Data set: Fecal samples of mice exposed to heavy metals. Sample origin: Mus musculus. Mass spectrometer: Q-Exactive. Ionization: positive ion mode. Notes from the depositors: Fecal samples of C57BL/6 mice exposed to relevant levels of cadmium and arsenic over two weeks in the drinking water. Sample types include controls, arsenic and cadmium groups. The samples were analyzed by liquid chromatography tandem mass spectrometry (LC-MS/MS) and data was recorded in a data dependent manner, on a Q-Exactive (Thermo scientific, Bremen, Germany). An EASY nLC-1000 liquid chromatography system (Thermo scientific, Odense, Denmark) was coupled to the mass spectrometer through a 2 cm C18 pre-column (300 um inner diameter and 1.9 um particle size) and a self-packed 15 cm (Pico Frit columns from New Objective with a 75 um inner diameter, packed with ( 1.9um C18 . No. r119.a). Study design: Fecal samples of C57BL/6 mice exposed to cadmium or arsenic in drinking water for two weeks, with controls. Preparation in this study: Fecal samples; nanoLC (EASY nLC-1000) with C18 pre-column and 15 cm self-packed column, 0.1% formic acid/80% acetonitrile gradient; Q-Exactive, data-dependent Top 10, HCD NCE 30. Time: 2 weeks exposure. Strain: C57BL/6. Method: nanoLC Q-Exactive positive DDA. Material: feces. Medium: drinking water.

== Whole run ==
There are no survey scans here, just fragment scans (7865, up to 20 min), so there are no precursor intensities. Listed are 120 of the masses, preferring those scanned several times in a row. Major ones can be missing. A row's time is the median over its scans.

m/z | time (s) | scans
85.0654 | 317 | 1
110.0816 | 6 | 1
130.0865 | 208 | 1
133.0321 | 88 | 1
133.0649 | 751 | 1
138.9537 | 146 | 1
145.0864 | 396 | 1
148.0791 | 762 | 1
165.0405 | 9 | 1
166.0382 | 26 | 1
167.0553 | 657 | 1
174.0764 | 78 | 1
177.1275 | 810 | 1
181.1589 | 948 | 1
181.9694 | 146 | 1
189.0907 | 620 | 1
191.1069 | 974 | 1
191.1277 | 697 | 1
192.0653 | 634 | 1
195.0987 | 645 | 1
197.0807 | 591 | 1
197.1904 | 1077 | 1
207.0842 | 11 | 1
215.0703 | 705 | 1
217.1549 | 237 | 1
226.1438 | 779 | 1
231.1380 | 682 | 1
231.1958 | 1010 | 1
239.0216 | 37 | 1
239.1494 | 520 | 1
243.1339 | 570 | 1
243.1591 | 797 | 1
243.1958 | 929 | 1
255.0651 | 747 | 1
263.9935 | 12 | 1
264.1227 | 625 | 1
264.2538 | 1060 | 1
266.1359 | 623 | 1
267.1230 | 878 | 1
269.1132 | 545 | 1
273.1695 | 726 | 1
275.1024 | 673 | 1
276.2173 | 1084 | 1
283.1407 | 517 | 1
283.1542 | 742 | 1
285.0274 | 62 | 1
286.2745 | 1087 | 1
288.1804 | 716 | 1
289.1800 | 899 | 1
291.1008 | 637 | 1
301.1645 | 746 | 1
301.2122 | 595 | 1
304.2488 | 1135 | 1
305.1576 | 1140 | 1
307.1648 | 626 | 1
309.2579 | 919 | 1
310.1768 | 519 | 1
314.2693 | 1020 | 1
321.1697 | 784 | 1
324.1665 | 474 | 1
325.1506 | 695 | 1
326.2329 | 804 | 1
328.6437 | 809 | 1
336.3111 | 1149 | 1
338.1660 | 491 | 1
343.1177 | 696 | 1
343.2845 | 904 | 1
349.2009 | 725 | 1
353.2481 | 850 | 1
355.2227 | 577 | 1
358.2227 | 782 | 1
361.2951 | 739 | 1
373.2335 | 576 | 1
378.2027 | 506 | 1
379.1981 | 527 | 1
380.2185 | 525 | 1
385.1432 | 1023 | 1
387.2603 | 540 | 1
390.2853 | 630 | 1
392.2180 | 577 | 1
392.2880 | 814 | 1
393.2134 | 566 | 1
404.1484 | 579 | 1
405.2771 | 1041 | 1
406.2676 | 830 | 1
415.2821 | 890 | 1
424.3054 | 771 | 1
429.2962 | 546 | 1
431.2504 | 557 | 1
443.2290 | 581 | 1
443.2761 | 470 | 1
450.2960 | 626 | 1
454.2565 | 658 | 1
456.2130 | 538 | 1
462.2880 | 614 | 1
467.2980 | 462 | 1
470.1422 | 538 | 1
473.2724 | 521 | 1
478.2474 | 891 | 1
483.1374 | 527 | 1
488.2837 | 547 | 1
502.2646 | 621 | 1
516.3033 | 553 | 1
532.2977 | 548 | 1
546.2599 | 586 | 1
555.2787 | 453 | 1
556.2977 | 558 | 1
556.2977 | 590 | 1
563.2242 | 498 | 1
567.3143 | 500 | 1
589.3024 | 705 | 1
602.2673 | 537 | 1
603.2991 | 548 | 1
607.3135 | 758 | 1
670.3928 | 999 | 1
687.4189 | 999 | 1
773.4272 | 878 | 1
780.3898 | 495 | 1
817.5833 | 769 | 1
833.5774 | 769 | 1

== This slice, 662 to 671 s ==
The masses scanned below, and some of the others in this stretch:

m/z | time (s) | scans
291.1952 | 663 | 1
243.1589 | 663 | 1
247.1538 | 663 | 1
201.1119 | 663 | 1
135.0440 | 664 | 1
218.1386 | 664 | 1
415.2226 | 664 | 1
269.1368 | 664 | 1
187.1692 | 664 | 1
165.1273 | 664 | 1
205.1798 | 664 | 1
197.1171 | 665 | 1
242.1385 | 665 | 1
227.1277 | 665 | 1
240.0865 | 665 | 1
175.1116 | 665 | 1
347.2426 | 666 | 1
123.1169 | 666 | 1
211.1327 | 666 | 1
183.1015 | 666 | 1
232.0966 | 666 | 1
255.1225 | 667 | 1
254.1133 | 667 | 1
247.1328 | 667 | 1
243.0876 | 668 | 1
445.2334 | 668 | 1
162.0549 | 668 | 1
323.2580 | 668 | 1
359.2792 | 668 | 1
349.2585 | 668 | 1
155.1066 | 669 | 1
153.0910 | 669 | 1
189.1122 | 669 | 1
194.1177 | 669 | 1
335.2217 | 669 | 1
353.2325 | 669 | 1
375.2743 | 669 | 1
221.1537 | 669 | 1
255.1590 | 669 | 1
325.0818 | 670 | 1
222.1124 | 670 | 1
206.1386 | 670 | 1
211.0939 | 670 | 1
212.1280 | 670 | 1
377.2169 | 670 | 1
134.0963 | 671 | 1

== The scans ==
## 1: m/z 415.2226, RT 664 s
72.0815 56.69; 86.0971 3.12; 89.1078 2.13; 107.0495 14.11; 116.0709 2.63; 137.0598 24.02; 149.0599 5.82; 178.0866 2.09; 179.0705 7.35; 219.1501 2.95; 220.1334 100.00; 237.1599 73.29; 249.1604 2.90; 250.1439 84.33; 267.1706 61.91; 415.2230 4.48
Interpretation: Ion C23H31N2O5+, likely [M+H]+ of C23H30N2O5; structure open. Confidence 0.98. Class: Phenols.
Peak assignments: 72.0815 C4H10N+ | 107.0495 C7H7O+ | 137.0598 C8H9O2+ | 149.0599 C9H9O2+ | 179.0705 C10H11O3+ | 220.1334 C13H18NO2+ | 237.1599 C13H21N2O2+ | 250.1439 C14H20NO3+ | 267.1706 C14H23N2O3+ | 415.2230 precursor
Chance of each structure for C23H30N2O5 [M+H]+: COc1cc(CCC(=O)NCCCCNC(=O)CCc2ccc(O)cc2)ccc1O (in silico) 20% | other 80%

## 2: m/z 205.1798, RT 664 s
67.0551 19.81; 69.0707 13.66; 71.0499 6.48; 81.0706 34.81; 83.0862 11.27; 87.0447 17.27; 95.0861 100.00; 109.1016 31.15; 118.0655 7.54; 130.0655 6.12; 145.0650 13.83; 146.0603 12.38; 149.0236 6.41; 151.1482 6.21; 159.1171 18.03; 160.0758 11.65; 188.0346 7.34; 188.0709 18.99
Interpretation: Ion C11H25O3+, likely [M+H]+ of C11H24O3; structure open. Confidence 0.98. Class: Fatty Acyls.
Peak assignments: 67.0551 C5H7+ | 69.0707 C5H9+ | 71.0499 C4H7O+ | 81.0706 C6H9+ | 83.0862 C6H11+ | 87.0447 C4H7O2+ | 95.0861 C7H11+ | 109.1016 C8H13+ | 151.1482 C11H19+ loss of 3 H2O

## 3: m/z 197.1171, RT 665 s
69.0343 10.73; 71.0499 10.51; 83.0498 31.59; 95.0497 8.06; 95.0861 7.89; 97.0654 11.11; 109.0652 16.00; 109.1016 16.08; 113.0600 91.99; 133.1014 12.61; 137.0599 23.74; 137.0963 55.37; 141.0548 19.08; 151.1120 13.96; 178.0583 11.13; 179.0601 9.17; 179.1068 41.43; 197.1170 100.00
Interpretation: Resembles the [M+H-H2O]+ spectrum of 3-hydroxy-4-decenoic acid (CCCCCC=CC(O)CC(=O)O, m/z 169.1223); the precursor differs by +CO. 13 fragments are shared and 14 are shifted. That gives C11H17O3+. The scaffold is a hypothesis.
Peak assignments: 69.0343 C4H5O+ | 71.0499 C4H7O+ | 83.0498 C5H7O+ | 95.0497 C6H7O+ | 95.0861 C7H11+ | 97.0654 C6H9O+ | 109.0652 C7H9O+ loss of C4H8O2 | 109.1016 C8H13+ loss of C3H4O3 | 113.0600 C6H9O2+ loss of C5H8O | 133.1014 C10H13+ loss of CH2O2 + H2O | 137.0599 C8H9O2+ loss of C3H8O | 137.0963 C9H13O+ loss of C2H4O2 | 141.0548 C7H9O3+ loss of C4H8 | 151.1120 C10H15O+ loss of CH2O2 | 179.1068 C11H15O2+ loss of H2O | 197.1170 precursor

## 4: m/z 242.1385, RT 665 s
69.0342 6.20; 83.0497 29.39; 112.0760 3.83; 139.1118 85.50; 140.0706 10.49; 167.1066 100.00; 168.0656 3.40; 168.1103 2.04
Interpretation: Ion formula C12H20NO4+; adduct and structure open. Confidence 1.00. Class: Carboxylic acids and derivatives.
Peak assignments: 69.0342 C4H5O+ | 83.0497 C5H7O+ | 139.1118 C9H15O+ | 140.0706 C7H10NO2+ | 167.1066 C10H15O2+ loss of C2H5NO2

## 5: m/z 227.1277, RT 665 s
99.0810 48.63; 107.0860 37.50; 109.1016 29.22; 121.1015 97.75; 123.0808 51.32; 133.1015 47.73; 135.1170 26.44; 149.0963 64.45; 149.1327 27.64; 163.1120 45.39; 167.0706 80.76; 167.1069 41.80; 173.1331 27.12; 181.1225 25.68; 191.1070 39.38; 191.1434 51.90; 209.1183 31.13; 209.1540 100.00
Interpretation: Ion C12H19O4+, likely [M+H]+ of C12H18O4; structure open. Confidence 0.87.
Peak assignments: 99.0810 C6H11O+ | 107.0860 C8H11+ | 109.1016 C8H13+ | 121.1015 C9H13+ | 123.0808 C8H11O+ | 133.1015 C10H13+ loss of C2H6O4 | 135.1170 C10H15+ loss of C2H4O4 | 149.0963 C10H13O+ loss of C2H6O3 | 149.1327 C11H17+ loss of CH2O4 | 163.1120 C11H15O+ loss of CH2O2 + H2O | 167.0706 C9H11O3+ loss of C3H8O | 167.1069 C10H15O2+ loss of C2H4O2 | 181.1225 C11H17O2+ loss of CH2O2 | 191.1070 C12H15O2+ loss of 2 H2O | 209.1183 C12H17O3+ loss of H2O

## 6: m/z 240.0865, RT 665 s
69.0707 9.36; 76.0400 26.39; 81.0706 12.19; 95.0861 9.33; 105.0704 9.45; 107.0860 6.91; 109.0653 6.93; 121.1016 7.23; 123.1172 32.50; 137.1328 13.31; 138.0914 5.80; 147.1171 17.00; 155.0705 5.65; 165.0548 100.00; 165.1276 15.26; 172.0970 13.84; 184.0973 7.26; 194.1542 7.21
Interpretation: Tentative composition C11H14NO5+. Confidence 0.82.
Peak assignments: 69.0707 C5H9+ | 76.0400 C2H6NO2+ | 81.0706 C6H9+ | 95.0861 C7H11+ | 105.0704 C8H9+ | 107.0860 C8H11+ | 109.0653 C7H9O+ | 121.1016 C9H13+ | 138.0914 C8H12NO+ | 155.0705 C8H11O3+ loss of C3H3NO2 | 165.0548 C9H9O3+ loss of C2H5NO2 | 184.0973 C9H14NO3+ loss of C2O2
Chance of each structure for C11H13NO5 [M+H]+: COc1cc(OC)cc(C(=O)NCC(=O)O)c1 9% | COc1ccc(C(=O)NCC(=O)O)cc1OC 8% | other 83%

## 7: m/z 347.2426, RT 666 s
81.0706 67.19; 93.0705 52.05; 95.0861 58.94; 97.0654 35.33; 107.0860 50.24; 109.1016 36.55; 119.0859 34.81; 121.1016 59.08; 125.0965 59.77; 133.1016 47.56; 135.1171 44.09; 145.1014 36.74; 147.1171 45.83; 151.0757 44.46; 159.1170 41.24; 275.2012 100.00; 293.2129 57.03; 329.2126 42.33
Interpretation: Ion C18H35O6+, likely [M+H]+ of C18H34O6; structure open. Confidence 0.95.
Peak assignments: 81.0706 C6H9+ | 93.0705 C7H9+ | 95.0861 C7H11+ | 97.0654 C6H9O+ | 107.0860 C8H11+ | 109.1016 C8H13+ | 119.0859 C9H11+ | 121.1016 C9H13+ | 125.0965 C8H13O+ | 133.1016 C10H13+ | 135.1171 C10H15+ | 145.1014 C11H13+ | 147.1171 C11H15+ | 151.0757 C9H11O2+ | 159.1170 C12H15+ | 275.2012 C18H27O2+ | 293.2129 C18H29O3+ loss of 3 H2O

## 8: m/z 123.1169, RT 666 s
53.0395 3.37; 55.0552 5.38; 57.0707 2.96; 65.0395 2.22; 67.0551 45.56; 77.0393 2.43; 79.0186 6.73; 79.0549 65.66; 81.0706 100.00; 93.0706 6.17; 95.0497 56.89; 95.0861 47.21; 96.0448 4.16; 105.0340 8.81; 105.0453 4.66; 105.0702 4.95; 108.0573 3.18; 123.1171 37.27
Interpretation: Ion formula C9H15+; adduct and structure open. May be an in-source fragment. Confidence 1.00.
Peak assignments: 55.0552 C4H7+ loss of C5H8 | 67.0551 C5H7+ loss of C4H8 | 79.0549 C6H7+ loss of C3H8 | 81.0706 C6H9+ loss of C3H6 | 93.0706 C7H9+ loss of C2H6 | 95.0861 C7H11+ loss of C2H4 | 123.1171 precursor

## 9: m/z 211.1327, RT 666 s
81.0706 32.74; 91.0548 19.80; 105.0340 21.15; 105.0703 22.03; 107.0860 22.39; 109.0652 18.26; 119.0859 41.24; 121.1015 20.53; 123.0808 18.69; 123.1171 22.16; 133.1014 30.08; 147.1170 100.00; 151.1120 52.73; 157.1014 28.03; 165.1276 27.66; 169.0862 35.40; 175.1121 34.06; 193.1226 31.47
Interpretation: Ion formula C12H19O3+; adduct and structure open. May be an in-source fragment. Confidence 1.00.
Peak assignments: 81.0706 C6H9+ | 91.0548 C7H7+ | 105.0340 C7H5O+ | 105.0703 C8H9+ | 107.0860 C8H11+ | 109.0652 C7H9O+ | 119.0859 C9H11+ loss of C3H8O3 | 121.1015 C9H13+ loss of C3H6O3 | 123.0808 C8H11O+ loss of C4H8O2 | 123.1171 C9H15+ loss of C3H4O3 | 133.1014 C10H13+ loss of C2H6O3 | 147.1170 C11H15+ loss of CH2O2 + H2O | 151.1120 C10H15O+ loss of C2H4O2 | 157.1014 C12H13+ loss of 3 H2O | 165.1276 C11H17O+ loss of CH2O2 | 169.0862 C9H13O3+ loss of C3H6 | 175.1121 C12H15O+ loss of 2 H2O | 193.1226 C12H17O2+ loss of H2O

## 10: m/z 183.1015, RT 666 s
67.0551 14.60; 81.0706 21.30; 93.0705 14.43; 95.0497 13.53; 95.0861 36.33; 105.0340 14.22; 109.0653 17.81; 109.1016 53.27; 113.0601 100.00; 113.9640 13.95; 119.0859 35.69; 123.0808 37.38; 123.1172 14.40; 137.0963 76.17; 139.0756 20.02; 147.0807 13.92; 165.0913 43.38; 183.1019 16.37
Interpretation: Ion formula C10H15O3+; adduct and structure open. Confidence 0.92.
Peak assignments: 67.0551 C5H7+ | 81.0706 C6H9+ | 93.0705 C7H9+ loss of C3H6O3 | 95.0497 C6H7O+ loss of C4H8O2 | 95.0861 C7H11+ loss of C3H4O3 | 105.0340 C7H5O+ | 109.0653 C7H9O+ loss of C3H6O2 | 109.1016 C8H13+ loss of C2H2O3 | 113.0601 C6H9O2+ loss of C4H6O | 119.0859 C9H11+ loss of CH2O2 + H2O | 123.0808 C8H11O+ loss of C2H4O2 | 137.0963 C9H13O+ loss of CH2O2 | 139.0756 C8H11O2+ loss of C2H4O | 147.0807 C10H11O+ loss of 2 H2O | 165.0913 C10H13O2+ loss of H2O | 183.1019 precursor

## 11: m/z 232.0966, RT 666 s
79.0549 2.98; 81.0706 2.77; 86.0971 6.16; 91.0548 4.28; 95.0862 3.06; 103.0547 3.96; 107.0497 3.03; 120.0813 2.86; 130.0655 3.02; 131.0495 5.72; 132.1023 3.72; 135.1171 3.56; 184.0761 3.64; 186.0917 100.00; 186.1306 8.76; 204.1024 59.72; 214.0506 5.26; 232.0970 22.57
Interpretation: Ion formula C13H14NO3+; adduct and structure open. Confidence 0.92.
Peak assignments: 91.0548 C7H7+ | 131.0495 C9H7O+ | 186.0917 C12H12NO+ loss of CH2O2 | 204.1024 C12H14NO2+ loss of CO | 232.0970 precursor

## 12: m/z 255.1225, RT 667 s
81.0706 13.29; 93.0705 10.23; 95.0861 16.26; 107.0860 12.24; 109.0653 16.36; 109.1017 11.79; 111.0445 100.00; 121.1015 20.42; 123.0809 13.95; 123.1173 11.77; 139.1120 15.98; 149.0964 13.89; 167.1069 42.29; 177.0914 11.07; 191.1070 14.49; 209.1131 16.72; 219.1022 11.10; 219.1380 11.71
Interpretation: Ion C13H19O5+, likely [M+H]+ of C13H18O5; structure open. Confidence 0.88.
Peak assignments: 81.0706 C6H9+ | 93.0705 C7H9+ | 95.0861 C7H11+ | 107.0860 C8H11+ | 109.0653 C7H9O+ | 109.1017 C8H13+ | 111.0445 C6H7O2+ | 121.1015 C9H13+ | 123.0809 C8H11O+ | 123.1173 C9H15+ | 139.1120 C9H15O+ | 149.0964 C10H13O+ | 167.1069 C10H15O2+ loss of C3H4O3 | 177.0914 C11H13O2+ loss of C2H6O3 | 191.1070 C12H15O2+ loss of CH2O2 + H2O | 219.1022 C13H15O3+ loss of 2 H2O
Chance of each structure for C13H18O5 [M+H]+: CC(=O)C(CC(=O)O)C1=C(O)CC(C)(C)CC1=O 12% | other 88%

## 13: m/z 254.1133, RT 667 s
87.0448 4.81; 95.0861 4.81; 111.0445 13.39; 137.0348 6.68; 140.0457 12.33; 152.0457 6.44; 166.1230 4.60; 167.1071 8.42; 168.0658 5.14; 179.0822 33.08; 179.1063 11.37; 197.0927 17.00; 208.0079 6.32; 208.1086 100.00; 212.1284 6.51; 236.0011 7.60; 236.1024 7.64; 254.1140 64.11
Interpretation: Tentative composition C11H16N3O4+. Confidence 0.63.
Peak assignments: 87.0448 C4H7O2+ | 95.0861 C7H11+ | 111.0445 C6H7O2+ | 137.0348 C6H5N2O2+ | 140.0457 C5H6N3O2+ | 152.0457 C6H6N3O2+ | 166.1230 C10H16NO+ loss of CN2O3 | 167.1071 C10H15O2+ loss of CHN3O2 | 168.0658 C8H10NO3+ loss of C3H6N2O | 179.0822 C9H11N2O2+ loss of C2H5NO2 | 179.1063 C9H13N3O+• | 197.0927 C9H13N2O3+ loss of C2H3NO | 208.1086 C10H14N3O2+ loss of CH2O2 | 254.1140 precursor

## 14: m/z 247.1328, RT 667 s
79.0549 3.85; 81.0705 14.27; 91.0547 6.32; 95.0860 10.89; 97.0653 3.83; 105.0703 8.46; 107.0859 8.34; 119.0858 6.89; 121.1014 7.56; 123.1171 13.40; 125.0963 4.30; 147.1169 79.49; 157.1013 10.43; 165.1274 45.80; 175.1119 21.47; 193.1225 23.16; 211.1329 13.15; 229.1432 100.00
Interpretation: Tentative composition C15H19O3+. Confidence 0.56.
Peak assignments: 81.0705 C6H9+ | 91.0547 C7H7+ | 95.0860 C7H11+ | 105.0703 C8H9+ | 107.0859 C8H11+ | 119.0858 C9H11+ | 121.1014 C9H13+ | 123.1171 C9H15+ | 125.0963 C8H13O+ | 147.1169 C11H15+ | 157.1013 C12H13+ loss of C3H6O3 | 165.1274 C11H17O+ loss of C4H2O2 | 175.1119 C12H15O+ loss of C3H4O2 | 193.1225 C12H17O2+ loss of C3H2O

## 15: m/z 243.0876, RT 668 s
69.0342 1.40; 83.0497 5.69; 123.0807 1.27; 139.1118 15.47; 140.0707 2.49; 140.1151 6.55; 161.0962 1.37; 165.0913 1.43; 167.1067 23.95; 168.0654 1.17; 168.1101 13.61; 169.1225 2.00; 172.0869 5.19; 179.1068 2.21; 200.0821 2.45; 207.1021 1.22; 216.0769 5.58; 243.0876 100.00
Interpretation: Ion formula C12H11N4O2+; adduct and structure open. May be an in-source fragment.

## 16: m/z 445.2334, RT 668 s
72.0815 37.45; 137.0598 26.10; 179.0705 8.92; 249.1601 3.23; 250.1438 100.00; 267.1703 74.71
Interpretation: Tentatively JBIR-94, COc1cc(CCC(=O)NCCCCNC(=O)CCc2ccc(O)c(OC)c2)ccc1O (C24H32N2O6, [M+H]+). Confidence 0.70. Class: Phenols.
Peak assignments: 72.0815 C4H10N+ | 137.0598 C8H9O2+ | 179.0705 C10H11O3+ | 250.1438 C14H20NO3+ | 267.1703 C14H23N2O3+
Chance of each structure for C24H32N2O6 [M+H]+: JBIR-94, COc1cc(CCC(=O)NCCCCNC(=O)CCc2ccc(O)c(OC)c2)ccc1O 70% | other 30%

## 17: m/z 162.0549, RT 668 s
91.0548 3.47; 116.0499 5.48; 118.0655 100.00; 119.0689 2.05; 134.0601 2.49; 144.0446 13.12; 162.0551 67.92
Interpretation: Putatively Indole-3-carboxylic acid (C9H7NO2, [M+H]+): O=C(O)c1c[nH]c2ccccc12. (Organoheterocyclic compounds > Indoles and derivatives).
Peak assignments: 91.0548 C7H7+ loss of C2HNO2 | 116.0499 C8H6N+ loss of CH2O2 | 118.0655 C8H8N+ loss of CO2 | 134.0601 C8H8NO+ loss of CO | 144.0446 C9H6NO+ loss of H2O | 162.0551 precursor

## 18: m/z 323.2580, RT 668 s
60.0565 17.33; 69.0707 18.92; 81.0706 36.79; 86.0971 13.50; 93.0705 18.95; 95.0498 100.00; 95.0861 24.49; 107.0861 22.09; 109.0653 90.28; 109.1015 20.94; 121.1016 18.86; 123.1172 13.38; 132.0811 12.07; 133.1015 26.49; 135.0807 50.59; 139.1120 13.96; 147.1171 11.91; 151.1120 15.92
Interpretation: By mass alone: 147.1171 C11H15+, 133.1015 C10H13+, 123.1172 C9H15+, 121.1016 C9H13+, 109.1015 C8H13+, 109.0653 C7H9O+, 107.0861 C8H11+, 95.0861 C7H11+, 95.0498 C6H7O+, 93.0705 C7H9+, 86.0971 C5H12N+, 81.0706 C6H9+, 69.0707 C5H9+.

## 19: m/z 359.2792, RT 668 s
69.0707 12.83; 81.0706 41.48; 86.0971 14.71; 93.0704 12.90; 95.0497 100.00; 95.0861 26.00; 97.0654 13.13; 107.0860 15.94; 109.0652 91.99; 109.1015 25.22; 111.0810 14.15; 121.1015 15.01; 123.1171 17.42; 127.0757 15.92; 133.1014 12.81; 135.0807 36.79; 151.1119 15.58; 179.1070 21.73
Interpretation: By mass alone: 133.1014 C10H13+, 123.1171 C9H15+, 121.1015 C9H13+, 111.0810 C7H11O+, 109.1015 C8H13+, 109.0652 C7H9O+, 107.0860 C8H11+, 97.0654 C6H9O+, 95.0861 C7H11+, 95.0497 C6H7O+, 93.0704 C7H9+, 86.0971 C5H12N+, 81.0706 C6H9+, 69.0707 C5H9+.

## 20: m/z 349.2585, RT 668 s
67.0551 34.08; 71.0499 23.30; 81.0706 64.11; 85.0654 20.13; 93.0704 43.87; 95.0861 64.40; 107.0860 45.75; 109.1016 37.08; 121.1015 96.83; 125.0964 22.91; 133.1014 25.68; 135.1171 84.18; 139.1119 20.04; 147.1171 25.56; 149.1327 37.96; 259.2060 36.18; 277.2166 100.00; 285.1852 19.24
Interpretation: Ion C18H37O6+, likely [M+H]+ of C18H36O6; structure open. Confidence 0.97. Class: Fatty Acyls.
Peak assignments: 67.0551 C5H7+ | 71.0499 C4H7O+ | 81.0706 C6H9+ | 85.0654 C5H9O+ | 93.0704 C7H9+ | 95.0861 C7H11+ | 107.0860 C8H11+ | 109.1016 C8H13+ | 121.1015 C9H13+ | 125.0964 C8H13O+ | 133.1014 C10H13+ | 135.1171 C10H15+ | 139.1119 C9H15O+ | 147.1171 C11H15+ | 149.1327 C11H17+ | 259.2060 C18H27O+ | 277.2166 C18H29O2+
Chance of each structure for C18H36O6 [M+H]+: 9,10,12,13-Tetrahydroxyoctadecanoic acid, CCCCCC(O)C(O)CC(O)C(O)CCCCCCCC(=O)O 19% | O=C(O)CCCCCCCC(O)CCC(O)C(O)CCCCCO (in silico) 5% | other 76%

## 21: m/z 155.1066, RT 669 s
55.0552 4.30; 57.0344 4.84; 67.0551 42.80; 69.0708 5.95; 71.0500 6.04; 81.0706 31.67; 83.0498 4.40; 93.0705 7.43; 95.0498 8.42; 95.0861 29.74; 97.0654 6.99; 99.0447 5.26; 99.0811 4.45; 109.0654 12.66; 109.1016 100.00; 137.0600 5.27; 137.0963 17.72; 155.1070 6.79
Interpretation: Ion C9H15O2+, likely [M+H]+ of C9H14O2; structure open. Confidence 0.82.
Peak assignments: 55.0552 C4H7+ | 57.0344 C3H5O+ loss of C6H10O | 67.0551 C5H7+ loss of C4H8O2 | 69.0708 C5H9+ loss of C4H6O2 | 71.0500 C4H7O+ loss of C5H8O | 81.0706 C6H9+ loss of C3H6O2 | 83.0498 C5H7O+ loss of C4H8O | 93.0705 C7H9+ loss of C2H6O2 | 95.0498 C6H7O+ loss of C3H8O | 95.0861 C7H11+ loss of C2H4O2 | 97.0654 C6H9O+ loss of C3H6O | 99.0447 C5H7O2+ loss of C4H8 | 99.0811 C6H11O+ loss of C3H4O | 109.0654 C7H9O+ loss of C2H6O | 109.1016 C8H13+ loss of CH2O2 | 137.0963 C9H13O+ loss of H2O | 155.1070 precursor
Chance of each structure for C9H14O2 [M+H]+: 5-pent-1-enyloxolan-2-one, CCCC=CC1CCC(=O)O1 21% | other 79%

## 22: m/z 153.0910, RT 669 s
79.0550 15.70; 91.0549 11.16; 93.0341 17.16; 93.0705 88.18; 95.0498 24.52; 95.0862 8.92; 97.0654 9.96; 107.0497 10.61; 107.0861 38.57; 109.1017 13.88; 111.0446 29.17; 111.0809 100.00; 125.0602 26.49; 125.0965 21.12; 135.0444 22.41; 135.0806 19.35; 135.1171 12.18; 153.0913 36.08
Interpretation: Ion formula C9H13O2+; adduct and structure open. Confidence 1.00.
Peak assignments: 79.0550 C6H7+ loss of C3H6O2 | 91.0549 C7H7+ loss of C2H6O2 | 93.0341 C6H5O+ loss of C3H8O | 93.0705 C7H9+ loss of C2H4O2 | 95.0498 C6H7O+ loss of C3H6O | 95.0862 C7H11+ loss of C2H2O2 | 97.0654 C6H9O+ loss of C3H4O | 107.0497 C7H7O+ loss of C2H6O | 107.0861 C8H11+ loss of CH2O2 | 109.1017 C8H13+ loss of CO2 | 111.0446 C6H7O2+ loss of C3H6 | 111.0809 C7H11O+ loss of C2H2O | 125.0602 C7H9O2+ loss of C2H4 | 125.0965 C8H13O+ loss of CO | 135.0806 C9H11O+ loss of H2O | 153.0913 precursor

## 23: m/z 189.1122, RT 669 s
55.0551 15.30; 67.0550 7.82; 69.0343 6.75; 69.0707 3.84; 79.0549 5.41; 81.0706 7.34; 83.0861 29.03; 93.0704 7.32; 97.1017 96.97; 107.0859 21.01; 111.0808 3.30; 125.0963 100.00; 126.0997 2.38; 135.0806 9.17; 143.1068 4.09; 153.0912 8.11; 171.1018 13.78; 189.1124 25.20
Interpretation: [M+H]+ of Azelaic acid (C9H16O4); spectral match. O=C(O)CCCCCCCC(=O)O. Class: Lipids and lipid-like molecules / Fatty Acyls.
Peak assignments: 55.0551 C4H7+ | 67.0550 C5H7+ | 69.0343 C4H5O+ | 69.0707 C5H9+ | 79.0549 C6H7+ | 81.0706 C6H9+ | 83.0861 C6H11+ | 93.0704 C7H9+ | 97.1017 C7H13+ loss of C2H4O4 | 107.0859 C8H11+ | 111.0808 C7H11O+ loss of C2H6O3 | 125.0963 C8H13O+ loss of CH2O2 + H2O | 135.0806 C9H11O+ loss of 3 H2O | 143.1068 C8H15O2+ loss of CH2O2 | 153.0912 C9H13O2+ loss of 2 H2O | 171.1018 C9H15O3+ loss of H2O | 189.1124 precursor

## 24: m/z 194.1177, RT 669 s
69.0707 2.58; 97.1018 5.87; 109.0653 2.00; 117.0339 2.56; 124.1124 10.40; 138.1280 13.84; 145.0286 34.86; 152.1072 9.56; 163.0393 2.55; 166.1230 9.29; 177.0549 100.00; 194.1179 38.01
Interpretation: Tentative composition C11H16NO2+. Another ion of the same compound would help confirm this. Much of the strong signal is not assigned to this ion.

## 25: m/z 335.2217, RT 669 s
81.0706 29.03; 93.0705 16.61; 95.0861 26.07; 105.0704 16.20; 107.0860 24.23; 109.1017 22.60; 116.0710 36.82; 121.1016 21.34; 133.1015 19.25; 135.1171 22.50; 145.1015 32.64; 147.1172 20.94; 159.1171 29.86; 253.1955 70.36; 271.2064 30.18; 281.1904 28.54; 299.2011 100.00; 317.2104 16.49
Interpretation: Losses from the precursor: 2 H2O to 299.2011, 3 H2O to 281.1904, CH2O2 + H2O to 271.2064. By mass alone: 159.1171 C12H15+, 147.1172 C11H15+, 145.1015 C11H13+, 135.1171 C10H15+, 133.1015 C10H13+, 121.1016 C9H13+, 116.0710 C5H10NO2+, 109.1017 C8H13+, 107.0860 C8H11+, 105.0704 C8H9+, 95.0861 C7H11+, 93.0705 C7H9+, 81.0706 C6H9+.

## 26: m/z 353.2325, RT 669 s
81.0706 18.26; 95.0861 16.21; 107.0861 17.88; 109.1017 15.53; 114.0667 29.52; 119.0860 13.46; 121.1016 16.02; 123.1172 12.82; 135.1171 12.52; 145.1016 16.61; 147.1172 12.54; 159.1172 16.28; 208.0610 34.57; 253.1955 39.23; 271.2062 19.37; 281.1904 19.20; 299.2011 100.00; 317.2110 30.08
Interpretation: Ion C20H33O5+, likely [M+H]+ of C20H32O5; structure open. Confidence 0.95.
Peak assignments: 81.0706 C6H9+ | 95.0861 C7H11+ | 107.0861 C8H11+ | 109.1017 C8H13+ | 119.0860 C9H11+ | 121.1016 C9H13+ | 123.1172 C9H15+ | 135.1171 C10H15+ | 145.1016 C11H13+ | 147.1172 C11H15+ | 159.1172 C12H15+ | 253.1955 C19H25+ | 271.2062 C19H27O+ | 281.1904 C20H25O+ | 299.2011 C20H27O2+ loss of 3 H2O | 317.2110 C20H29O3+ loss of 2 H2O

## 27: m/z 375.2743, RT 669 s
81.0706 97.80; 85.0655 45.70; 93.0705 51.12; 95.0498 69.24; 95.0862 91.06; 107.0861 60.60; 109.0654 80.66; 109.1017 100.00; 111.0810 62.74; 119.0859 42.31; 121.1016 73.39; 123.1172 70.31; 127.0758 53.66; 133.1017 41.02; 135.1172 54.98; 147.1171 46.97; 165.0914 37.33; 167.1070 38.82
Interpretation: By mass alone: 147.1171 C11H15+, 135.1172 C10H15+, 133.1017 C10H13+, 123.1172 C9H15+, 121.1016 C9H13+, 119.0859 C9H11+, 111.0810 C7H11O+, 109.1017 C8H13+, 109.0654 C7H9O+, 107.0861 C8H11+, 95.0862 C7H11+, 95.0498 C6H7O+, 93.0705 C7H9+, 85.0655 C5H9O+, 81.0706 C6H9+.

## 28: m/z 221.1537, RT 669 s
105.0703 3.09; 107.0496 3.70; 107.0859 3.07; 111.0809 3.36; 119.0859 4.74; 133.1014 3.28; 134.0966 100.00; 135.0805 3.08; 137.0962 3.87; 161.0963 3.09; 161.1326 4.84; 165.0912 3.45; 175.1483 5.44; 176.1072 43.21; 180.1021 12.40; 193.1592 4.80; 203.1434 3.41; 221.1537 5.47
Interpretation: Ion formula C14H21O2+; adduct and structure open. Much of the strong signal is not assigned to this ion.

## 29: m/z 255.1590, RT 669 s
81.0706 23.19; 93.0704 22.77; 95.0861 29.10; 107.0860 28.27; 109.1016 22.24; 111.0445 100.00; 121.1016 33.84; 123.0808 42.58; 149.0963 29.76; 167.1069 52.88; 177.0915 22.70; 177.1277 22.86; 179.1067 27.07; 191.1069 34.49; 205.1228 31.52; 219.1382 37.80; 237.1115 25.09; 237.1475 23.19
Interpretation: Ion C14H23O4+, likely [M+H]+ of C14H22O4; structure open. Confidence 0.80.
Peak assignments: 81.0706 C6H9+ | 93.0704 C7H9+ | 95.0861 C7H11+ | 107.0860 C8H11+ | 109.1016 C8H13+ | 111.0445 C6H7O2+ | 121.1016 C9H13+ | 123.0808 C8H11O+ | 149.0963 C10H13O+ | 167.1069 C10H15O2+ loss of C4H8O2 | 177.0915 C11H13O2+ | 177.1277 C12H17O+ loss of C2H6O3 | 179.1067 C11H15O2+ loss of C3H8O2 | 191.1069 C12H15O2+ | 205.1228 C13H17O2+ | 219.1382 C14H19O2+ loss of 2 H2O

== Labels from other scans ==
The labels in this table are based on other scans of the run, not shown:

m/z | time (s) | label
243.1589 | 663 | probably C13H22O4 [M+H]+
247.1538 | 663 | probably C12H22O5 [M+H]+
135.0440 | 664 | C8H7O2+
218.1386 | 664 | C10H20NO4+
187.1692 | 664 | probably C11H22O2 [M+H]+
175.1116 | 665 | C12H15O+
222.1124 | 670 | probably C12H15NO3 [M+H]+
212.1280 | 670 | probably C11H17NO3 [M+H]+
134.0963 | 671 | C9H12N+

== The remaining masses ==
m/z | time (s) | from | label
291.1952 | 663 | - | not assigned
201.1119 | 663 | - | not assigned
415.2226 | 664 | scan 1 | probably C23H30N2O5 [M+H]+
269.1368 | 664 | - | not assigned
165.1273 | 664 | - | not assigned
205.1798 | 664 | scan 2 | probably C11H24O3 [M+H]+
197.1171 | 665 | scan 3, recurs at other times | C11H17O3+ (perhaps background, or a peak's tail)
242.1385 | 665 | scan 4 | C12H20NO4+
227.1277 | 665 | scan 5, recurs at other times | probably C12H18O4 [M+H]+ (perhaps background, or a peak's tail)
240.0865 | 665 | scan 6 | tentatively C11H14NO5+
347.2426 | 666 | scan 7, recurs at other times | probably C18H34O6 [M+H]+ (perhaps background, or a peak's tail)
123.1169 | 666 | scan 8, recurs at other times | C9H15+ (perhaps background, or a peak's tail)
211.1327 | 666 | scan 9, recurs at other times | C12H19O3+ (perhaps background, or a peak's tail)
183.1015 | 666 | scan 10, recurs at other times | C10H15O3+ (perhaps background, or a peak's tail)
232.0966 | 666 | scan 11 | C13H14NO3+
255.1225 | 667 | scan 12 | probably C13H18O5 [M+H]+
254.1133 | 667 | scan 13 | tentatively C11H16N3O4+
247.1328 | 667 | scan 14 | tentatively C15H19O3+
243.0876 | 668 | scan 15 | probably C12H11N4O2+
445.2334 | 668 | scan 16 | tentatively JBIR-94, C24H32N2O6 [M+H]+
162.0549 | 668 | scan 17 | putatively Indole-3-carboxylic acid, C9H7NO2 [M+H]+
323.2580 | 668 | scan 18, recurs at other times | not assigned (perhaps background, or a peak's tail)
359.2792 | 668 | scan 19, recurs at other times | not assigned (perhaps background, or a peak's tail)
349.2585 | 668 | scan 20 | probably C18H36O6 [M+H]+
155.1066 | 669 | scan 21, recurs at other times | probably C9H14O2 [M+H]+ (perhaps background, or a peak's tail)
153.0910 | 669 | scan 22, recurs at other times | C9H13O2+ (perhaps background, or a peak's tail)
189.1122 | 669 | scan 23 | putatively Azelaic acid, C9H16O4 [M+H]+
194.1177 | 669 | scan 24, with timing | probably [M+H-H2O]+ of the molecule that gives 212.1280 (C11H17NO3)
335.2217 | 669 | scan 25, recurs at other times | not assigned (perhaps background, or a peak's tail)
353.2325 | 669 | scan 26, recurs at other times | probably C20H32O5 [M+H]+ (perhaps background, or a peak's tail)
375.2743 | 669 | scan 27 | not assigned
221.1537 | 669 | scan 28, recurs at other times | probably C14H21O2+ (the spectrum may be mixed) (perhaps background, or a peak's tail)
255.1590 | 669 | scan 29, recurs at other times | probably C14H22O4 [M+H]+ (perhaps background, or a peak's tail)
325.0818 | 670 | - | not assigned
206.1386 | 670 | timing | probably [M+NH4]+ of the molecule that gives 189.1122 (putatively Azelaic acid)
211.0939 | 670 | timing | probably [M+Na]+ of the molecule that gives 189.1122 (putatively Azelaic acid)
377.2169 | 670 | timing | probably [2M+H]+ of the molecule that gives 189.1122 (putatively Azelaic acid)

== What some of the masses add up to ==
- At 669 s, 4 masses probably come from one molecule, putatively Azelaic acid (C9H16O4): 189.1122 [M+H]+, 211.0939 [M+Na]+, 206.1386 [M+NH4]+ and 377.2169 [2M+H]+.
- At 670 s, 2 masses probably come from one molecule, C11H17NO3: 212.1280 [M+H]+ and 194.1177 [M+H-H2O]+.